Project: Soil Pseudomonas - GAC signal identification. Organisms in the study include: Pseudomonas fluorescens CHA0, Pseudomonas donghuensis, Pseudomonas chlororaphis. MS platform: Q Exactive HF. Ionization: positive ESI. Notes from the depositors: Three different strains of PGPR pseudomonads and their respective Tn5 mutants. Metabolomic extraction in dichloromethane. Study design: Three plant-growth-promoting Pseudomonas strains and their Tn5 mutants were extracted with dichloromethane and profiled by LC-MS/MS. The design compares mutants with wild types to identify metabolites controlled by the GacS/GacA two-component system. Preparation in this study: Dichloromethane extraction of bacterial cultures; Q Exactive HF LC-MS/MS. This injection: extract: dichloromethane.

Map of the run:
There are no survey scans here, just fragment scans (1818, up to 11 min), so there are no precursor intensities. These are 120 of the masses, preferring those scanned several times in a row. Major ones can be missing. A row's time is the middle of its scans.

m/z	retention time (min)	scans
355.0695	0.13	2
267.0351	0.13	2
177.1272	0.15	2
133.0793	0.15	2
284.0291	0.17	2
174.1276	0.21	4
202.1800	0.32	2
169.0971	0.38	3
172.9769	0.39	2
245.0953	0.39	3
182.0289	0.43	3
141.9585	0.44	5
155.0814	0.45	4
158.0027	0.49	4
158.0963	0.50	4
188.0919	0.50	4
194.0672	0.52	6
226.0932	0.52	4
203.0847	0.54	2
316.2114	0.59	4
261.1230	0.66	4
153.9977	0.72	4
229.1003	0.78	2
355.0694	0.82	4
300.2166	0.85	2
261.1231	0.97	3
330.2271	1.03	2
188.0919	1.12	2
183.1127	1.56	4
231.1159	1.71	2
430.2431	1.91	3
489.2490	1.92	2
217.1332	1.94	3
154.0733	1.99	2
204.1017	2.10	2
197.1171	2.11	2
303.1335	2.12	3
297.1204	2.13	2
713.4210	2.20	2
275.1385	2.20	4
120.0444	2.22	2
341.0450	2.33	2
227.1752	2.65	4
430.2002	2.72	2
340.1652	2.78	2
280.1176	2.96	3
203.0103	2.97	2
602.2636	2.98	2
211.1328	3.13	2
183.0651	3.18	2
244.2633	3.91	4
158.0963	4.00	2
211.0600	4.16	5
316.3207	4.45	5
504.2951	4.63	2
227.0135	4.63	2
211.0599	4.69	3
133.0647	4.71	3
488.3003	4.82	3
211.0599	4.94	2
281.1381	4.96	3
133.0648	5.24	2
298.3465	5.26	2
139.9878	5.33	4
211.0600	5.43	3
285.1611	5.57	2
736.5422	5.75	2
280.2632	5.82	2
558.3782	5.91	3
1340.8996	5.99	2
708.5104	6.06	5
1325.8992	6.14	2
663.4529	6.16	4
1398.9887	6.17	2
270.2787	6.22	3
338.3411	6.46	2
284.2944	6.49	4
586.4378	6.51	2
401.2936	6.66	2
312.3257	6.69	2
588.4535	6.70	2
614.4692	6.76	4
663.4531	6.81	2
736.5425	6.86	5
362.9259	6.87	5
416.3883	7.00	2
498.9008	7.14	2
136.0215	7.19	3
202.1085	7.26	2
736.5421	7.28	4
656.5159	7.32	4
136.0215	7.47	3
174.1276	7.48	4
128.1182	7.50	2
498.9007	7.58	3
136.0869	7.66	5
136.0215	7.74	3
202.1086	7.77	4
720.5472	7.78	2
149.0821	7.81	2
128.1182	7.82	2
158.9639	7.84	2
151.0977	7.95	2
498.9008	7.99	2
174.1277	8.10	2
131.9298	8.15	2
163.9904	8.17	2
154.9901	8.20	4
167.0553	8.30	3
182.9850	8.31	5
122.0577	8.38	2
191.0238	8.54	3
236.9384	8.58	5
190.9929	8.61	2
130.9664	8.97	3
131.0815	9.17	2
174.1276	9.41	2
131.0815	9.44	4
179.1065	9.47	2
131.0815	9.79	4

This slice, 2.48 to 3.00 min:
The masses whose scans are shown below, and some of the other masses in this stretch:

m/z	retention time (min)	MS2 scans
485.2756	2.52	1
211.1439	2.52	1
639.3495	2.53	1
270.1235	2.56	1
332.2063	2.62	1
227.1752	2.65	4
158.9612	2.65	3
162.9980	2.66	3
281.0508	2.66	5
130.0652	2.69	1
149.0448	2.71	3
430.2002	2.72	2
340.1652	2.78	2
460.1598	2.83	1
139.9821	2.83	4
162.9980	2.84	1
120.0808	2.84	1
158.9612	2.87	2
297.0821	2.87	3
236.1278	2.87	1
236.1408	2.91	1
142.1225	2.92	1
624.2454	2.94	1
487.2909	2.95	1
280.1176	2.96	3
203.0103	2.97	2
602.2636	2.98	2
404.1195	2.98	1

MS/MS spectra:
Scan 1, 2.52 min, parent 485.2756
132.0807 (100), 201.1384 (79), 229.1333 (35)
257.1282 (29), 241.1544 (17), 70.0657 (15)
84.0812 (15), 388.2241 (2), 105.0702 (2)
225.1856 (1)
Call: Ion formula C26H37N4O5+; adduct and structure open. Confidence 0.92. Likely class: Carboxylic acids and derivatives.
Assigned peaks: m/z 257.1282 C15H17N2O2+; m/z 241.1544 C12H21N2O3+; m/z 229.1333 C14H17N2O+; m/z 201.1384 C13H17N2+; m/z 132.0807 C9H10N+; m/z 84.0812 C5H10N+; m/z 70.0657 C4H8N+

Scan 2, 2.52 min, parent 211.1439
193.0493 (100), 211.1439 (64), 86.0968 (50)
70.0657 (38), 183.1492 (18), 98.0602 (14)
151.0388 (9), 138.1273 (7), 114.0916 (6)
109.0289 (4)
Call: Ion formula C11H19N2O2+; adduct and structure open. Confidence 1.00. Likely class: Carboxylic acids and derivatives.
Assigned peaks: m/z 211.1439 precursor; m/z 183.1492 C10H19N2O+; m/z 138.1273 C9H16N+; m/z 114.0916 C6H12NO+; m/z 98.0602 C5H8NO+; m/z 86.0968 C5H12N+; m/z 70.0657 C4H8N+

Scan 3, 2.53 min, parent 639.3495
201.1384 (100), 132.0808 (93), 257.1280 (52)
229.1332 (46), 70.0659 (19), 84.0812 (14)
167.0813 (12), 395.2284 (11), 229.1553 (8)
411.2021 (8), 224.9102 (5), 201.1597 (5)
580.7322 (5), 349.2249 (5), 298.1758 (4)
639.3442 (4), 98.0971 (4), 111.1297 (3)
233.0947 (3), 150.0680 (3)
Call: C33H47N6O7+; most likely C33H46N6O7 as [M+H]+. No structure assigned. Confidence 0.96.
Assigned peaks: m/z 639.3442 precursor; m/z 411.2021 C22H27N4O4+; m/z 395.2284 C19H31N4O5+; m/z 298.1758 C14H24N3O4+; m/z 257.1280 C15H17N2O2+; m/z 229.1553 C11H21N2O3+; m/z 229.1332 C14H17N2O+; m/z 201.1597 C10H21N2O2+; m/z 201.1384 C13H17N2+; m/z 167.0813 C8H11N2O2+; m/z 132.0808 C9H10N+; m/z 84.0812 C5H10N+; m/z 70.0659 C4H8N+

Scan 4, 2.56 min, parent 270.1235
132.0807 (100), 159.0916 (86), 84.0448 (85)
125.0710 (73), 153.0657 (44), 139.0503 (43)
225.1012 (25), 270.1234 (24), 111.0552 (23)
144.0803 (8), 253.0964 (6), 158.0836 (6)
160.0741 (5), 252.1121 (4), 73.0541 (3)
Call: Ion formula C15H16N3O2+; adduct and structure open. Confidence 0.98.
Assigned peaks: m/z 270.1234 precursor; m/z 253.0964 C15H13N2O2+; m/z 159.0916 C10H11N2+; m/z 153.0657 C7H9N2O2+; m/z 144.0803 C10H10N+; m/z 139.0503 C6H7N2O2+; m/z 132.0807 C9H10N+; m/z 125.0710 C6H9N2O+; m/z 111.0552 C5H7N2O+; m/z 84.0448 C4H6NO+

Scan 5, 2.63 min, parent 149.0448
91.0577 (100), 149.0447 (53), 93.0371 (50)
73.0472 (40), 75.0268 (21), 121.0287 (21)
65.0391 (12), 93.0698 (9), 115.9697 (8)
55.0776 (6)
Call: Unknown.

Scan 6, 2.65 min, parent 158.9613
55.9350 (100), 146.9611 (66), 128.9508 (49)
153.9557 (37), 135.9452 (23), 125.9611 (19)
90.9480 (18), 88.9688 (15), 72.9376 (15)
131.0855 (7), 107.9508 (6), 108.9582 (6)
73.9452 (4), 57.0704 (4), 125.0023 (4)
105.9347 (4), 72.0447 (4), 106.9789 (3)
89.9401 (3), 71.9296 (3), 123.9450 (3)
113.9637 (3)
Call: Reads as salt cluster ion. Confidence 0.80.

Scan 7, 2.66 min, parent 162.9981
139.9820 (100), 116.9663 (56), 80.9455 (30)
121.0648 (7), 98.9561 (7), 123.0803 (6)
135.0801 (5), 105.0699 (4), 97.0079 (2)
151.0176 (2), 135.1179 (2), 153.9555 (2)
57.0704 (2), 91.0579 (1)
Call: Reads as inorganic or metal-containing ion. Confidence 0.80.

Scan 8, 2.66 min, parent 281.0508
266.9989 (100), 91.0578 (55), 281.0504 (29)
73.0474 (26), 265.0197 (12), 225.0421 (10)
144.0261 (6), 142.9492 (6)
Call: Reads as siloxane background ion. Confidence 0.95.

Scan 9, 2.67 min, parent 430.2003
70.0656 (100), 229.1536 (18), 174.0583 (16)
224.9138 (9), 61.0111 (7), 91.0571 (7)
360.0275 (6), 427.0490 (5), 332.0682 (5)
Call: C19H32N3O6S+; most likely C19H31N3O6S as [M+H]+. No structure assigned. Confidence 0.95.
Assigned peaks: m/z 174.0583 C7H12NO2S+; m/z 91.0571 C4H11S+; m/z 70.0656 C4H8N+; m/z 61.0111 C2H5S+

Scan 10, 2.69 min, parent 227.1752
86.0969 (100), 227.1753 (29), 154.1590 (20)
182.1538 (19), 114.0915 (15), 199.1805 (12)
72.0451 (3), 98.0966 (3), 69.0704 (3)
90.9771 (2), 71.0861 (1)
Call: Ion formula C12H23N2O2+; adduct and structure open. Confidence 1.00. Likely class: Carboxylic acids and derivatives.
Assigned peaks: m/z 227.1753 precursor; m/z 199.1805 C11H23N2O+; m/z 182.1538 C11H20NO+; m/z 154.1590 C10H20N+; m/z 114.0915 C6H12NO+; m/z 86.0969 C5H12N+

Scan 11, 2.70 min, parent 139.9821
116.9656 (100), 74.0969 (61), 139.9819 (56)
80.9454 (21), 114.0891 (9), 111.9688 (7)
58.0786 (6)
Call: Reads as inorganic or metal-containing ion. Confidence 0.80.

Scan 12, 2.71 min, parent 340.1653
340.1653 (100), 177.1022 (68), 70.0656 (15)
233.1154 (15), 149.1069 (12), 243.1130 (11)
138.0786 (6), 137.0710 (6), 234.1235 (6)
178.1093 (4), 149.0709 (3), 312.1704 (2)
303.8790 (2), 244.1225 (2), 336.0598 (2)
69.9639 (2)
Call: Ion formula C19H22N3O3+; adduct and structure open. Confidence 0.96. Likely class: Carboxylic acids and derivatives.
Assigned peaks: m/z 340.1653 precursor; m/z 243.1130 C14H15N2O2+; m/z 234.1235 C12H16N3O2+; m/z 233.1154 C12H15N3O2+•; m/z 177.1022 C10H13N2O+; m/z 149.1069 C9H13N2+; m/z 137.0710 C7H9N2O+; m/z 70.0656 C4H8N+

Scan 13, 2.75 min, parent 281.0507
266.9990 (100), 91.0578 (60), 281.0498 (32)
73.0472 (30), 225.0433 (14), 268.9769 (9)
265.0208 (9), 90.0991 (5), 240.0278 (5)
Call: Reads as siloxane background ion. Confidence 0.95.

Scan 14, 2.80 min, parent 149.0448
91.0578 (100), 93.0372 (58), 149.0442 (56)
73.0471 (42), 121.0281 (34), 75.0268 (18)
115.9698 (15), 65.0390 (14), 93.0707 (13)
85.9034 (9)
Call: Small ions: 121.0281 C7H5O2+.

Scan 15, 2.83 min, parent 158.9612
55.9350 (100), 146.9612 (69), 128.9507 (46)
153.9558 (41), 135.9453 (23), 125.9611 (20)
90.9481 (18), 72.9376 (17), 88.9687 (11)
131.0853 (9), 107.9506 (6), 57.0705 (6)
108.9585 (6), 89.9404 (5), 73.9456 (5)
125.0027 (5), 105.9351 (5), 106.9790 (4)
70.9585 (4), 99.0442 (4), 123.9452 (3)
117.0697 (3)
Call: Reads as inorganic or metal-containing ion. Confidence 0.80.

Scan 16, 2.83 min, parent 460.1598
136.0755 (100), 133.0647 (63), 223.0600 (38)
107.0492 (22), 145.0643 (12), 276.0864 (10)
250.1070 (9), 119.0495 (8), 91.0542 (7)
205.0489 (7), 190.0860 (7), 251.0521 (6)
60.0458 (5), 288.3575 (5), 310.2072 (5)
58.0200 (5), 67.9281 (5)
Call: Ion formula probably C23H26NO9+. Confidence 0.54.
Assigned peaks: m/z 276.0864 C14H14NO5+; m/z 250.1070 C13H16NO4+; m/z 223.0600 C11H11O5+; m/z 205.0489 C11H9O4+; m/z 190.0860 C11H12NO2+; m/z 145.0643 C10H9O+; m/z 136.0755 C8H10NO+; m/z 133.0647 C9H9O+; m/z 119.0495 C8H7O+; m/z 107.0492 C7H7O+; m/z 91.0542 C7H7+

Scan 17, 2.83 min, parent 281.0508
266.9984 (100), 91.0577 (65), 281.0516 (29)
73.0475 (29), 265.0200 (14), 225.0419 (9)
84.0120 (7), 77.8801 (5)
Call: Reads as siloxane background ion. Confidence 0.95.

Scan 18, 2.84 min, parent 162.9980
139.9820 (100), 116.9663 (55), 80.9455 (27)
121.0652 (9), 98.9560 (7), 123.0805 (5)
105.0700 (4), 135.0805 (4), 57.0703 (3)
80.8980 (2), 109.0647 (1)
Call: Reads as inorganic or metal-containing ion. Confidence 0.80.

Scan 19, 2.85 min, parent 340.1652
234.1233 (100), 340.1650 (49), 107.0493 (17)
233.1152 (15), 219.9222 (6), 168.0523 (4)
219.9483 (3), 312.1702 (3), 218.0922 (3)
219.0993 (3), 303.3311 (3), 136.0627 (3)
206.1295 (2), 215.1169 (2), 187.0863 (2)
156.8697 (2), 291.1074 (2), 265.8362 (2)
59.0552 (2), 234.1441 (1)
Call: C19H22N3O3+; most likely C19H21N3O3 as [M+H]+. No structure assigned. Confidence 0.80.
Assigned peaks: m/z 340.1650 precursor; m/z 234.1233 C12H16N3O2+; m/z 233.1152 C12H15N3O2+•; m/z 107.0493 C7H7O+

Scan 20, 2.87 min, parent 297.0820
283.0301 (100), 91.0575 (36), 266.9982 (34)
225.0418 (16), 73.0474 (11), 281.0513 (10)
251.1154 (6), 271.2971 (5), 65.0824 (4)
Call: Likely iron adduct ion: FeC10H25O4S+. Confidence 0.68.

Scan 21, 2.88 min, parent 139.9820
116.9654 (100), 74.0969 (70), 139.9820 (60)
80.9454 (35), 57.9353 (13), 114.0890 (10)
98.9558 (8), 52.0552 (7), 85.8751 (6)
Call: Reads as inorganic or metal-containing ion. Confidence 0.80.

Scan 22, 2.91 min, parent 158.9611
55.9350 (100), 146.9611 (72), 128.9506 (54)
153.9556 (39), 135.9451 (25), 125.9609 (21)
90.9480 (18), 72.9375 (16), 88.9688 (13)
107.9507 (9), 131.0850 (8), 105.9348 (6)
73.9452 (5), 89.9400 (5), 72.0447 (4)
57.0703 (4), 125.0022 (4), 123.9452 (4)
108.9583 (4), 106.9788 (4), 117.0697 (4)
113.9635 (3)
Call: Reads as inorganic or metal-containing ion. Confidence 0.80.

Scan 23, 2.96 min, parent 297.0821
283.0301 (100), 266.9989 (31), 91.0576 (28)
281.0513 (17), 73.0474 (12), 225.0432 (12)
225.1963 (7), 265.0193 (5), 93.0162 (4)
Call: Likely iron adduct ion: FeC10H25O4S+. Confidence 0.68.

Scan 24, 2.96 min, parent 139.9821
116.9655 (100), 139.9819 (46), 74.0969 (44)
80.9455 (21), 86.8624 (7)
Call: Reads as inorganic or metal-containing ion. Confidence 0.65.

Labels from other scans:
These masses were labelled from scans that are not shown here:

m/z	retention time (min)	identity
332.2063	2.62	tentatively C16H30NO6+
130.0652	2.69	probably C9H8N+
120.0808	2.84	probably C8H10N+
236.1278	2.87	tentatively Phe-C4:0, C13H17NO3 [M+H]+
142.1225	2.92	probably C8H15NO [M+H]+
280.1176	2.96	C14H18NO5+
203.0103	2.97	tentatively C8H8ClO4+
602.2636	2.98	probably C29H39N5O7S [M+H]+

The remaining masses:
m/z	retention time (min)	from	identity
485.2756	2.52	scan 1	C26H37N4O5+
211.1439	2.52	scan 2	C11H19N2O2+
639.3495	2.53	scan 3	probably C33H46N6O7 [M+H]+
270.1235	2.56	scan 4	C15H16N3O2+
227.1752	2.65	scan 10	C12H23N2O2+
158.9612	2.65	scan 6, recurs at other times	probably a salt cluster ion (perhaps background, or a peak's tail)
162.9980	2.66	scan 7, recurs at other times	probably an inorganic or metal-containing ion (perhaps background, or a peak's tail)
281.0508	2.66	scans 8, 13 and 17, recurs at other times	probably a siloxane background ion (perhaps background, or a peak's tail)
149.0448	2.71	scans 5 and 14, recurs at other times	not assigned (perhaps background, or a peak's tail)
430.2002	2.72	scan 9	probably C19H31N3O6S [M+H]+
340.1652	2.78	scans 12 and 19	probably C19H21N3O3 [M+H]+
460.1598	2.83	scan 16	tentatively C23H26NO9+
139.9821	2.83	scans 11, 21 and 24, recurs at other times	probably an inorganic or metal-containing ion (perhaps background, or a peak's tail)
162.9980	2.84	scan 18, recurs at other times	probably an inorganic or metal-containing ion (perhaps background, or a peak's tail)
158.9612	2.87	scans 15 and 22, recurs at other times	probably an inorganic or metal-containing ion (perhaps background, or a peak's tail)
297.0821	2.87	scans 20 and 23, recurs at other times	probably an iron adduct ion (perhaps background, or a peak's tail)
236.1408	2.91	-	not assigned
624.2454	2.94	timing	probably [M+Na]+ of the molecule that gives 602.2636 (C29H39N5O7S)
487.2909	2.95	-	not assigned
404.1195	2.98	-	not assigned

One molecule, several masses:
- At 2.98 min, 2 masses probably come from one molecule, C29H39N5O7S: 602.2636 [M+H]+ and 624.2454 [M+Na]+.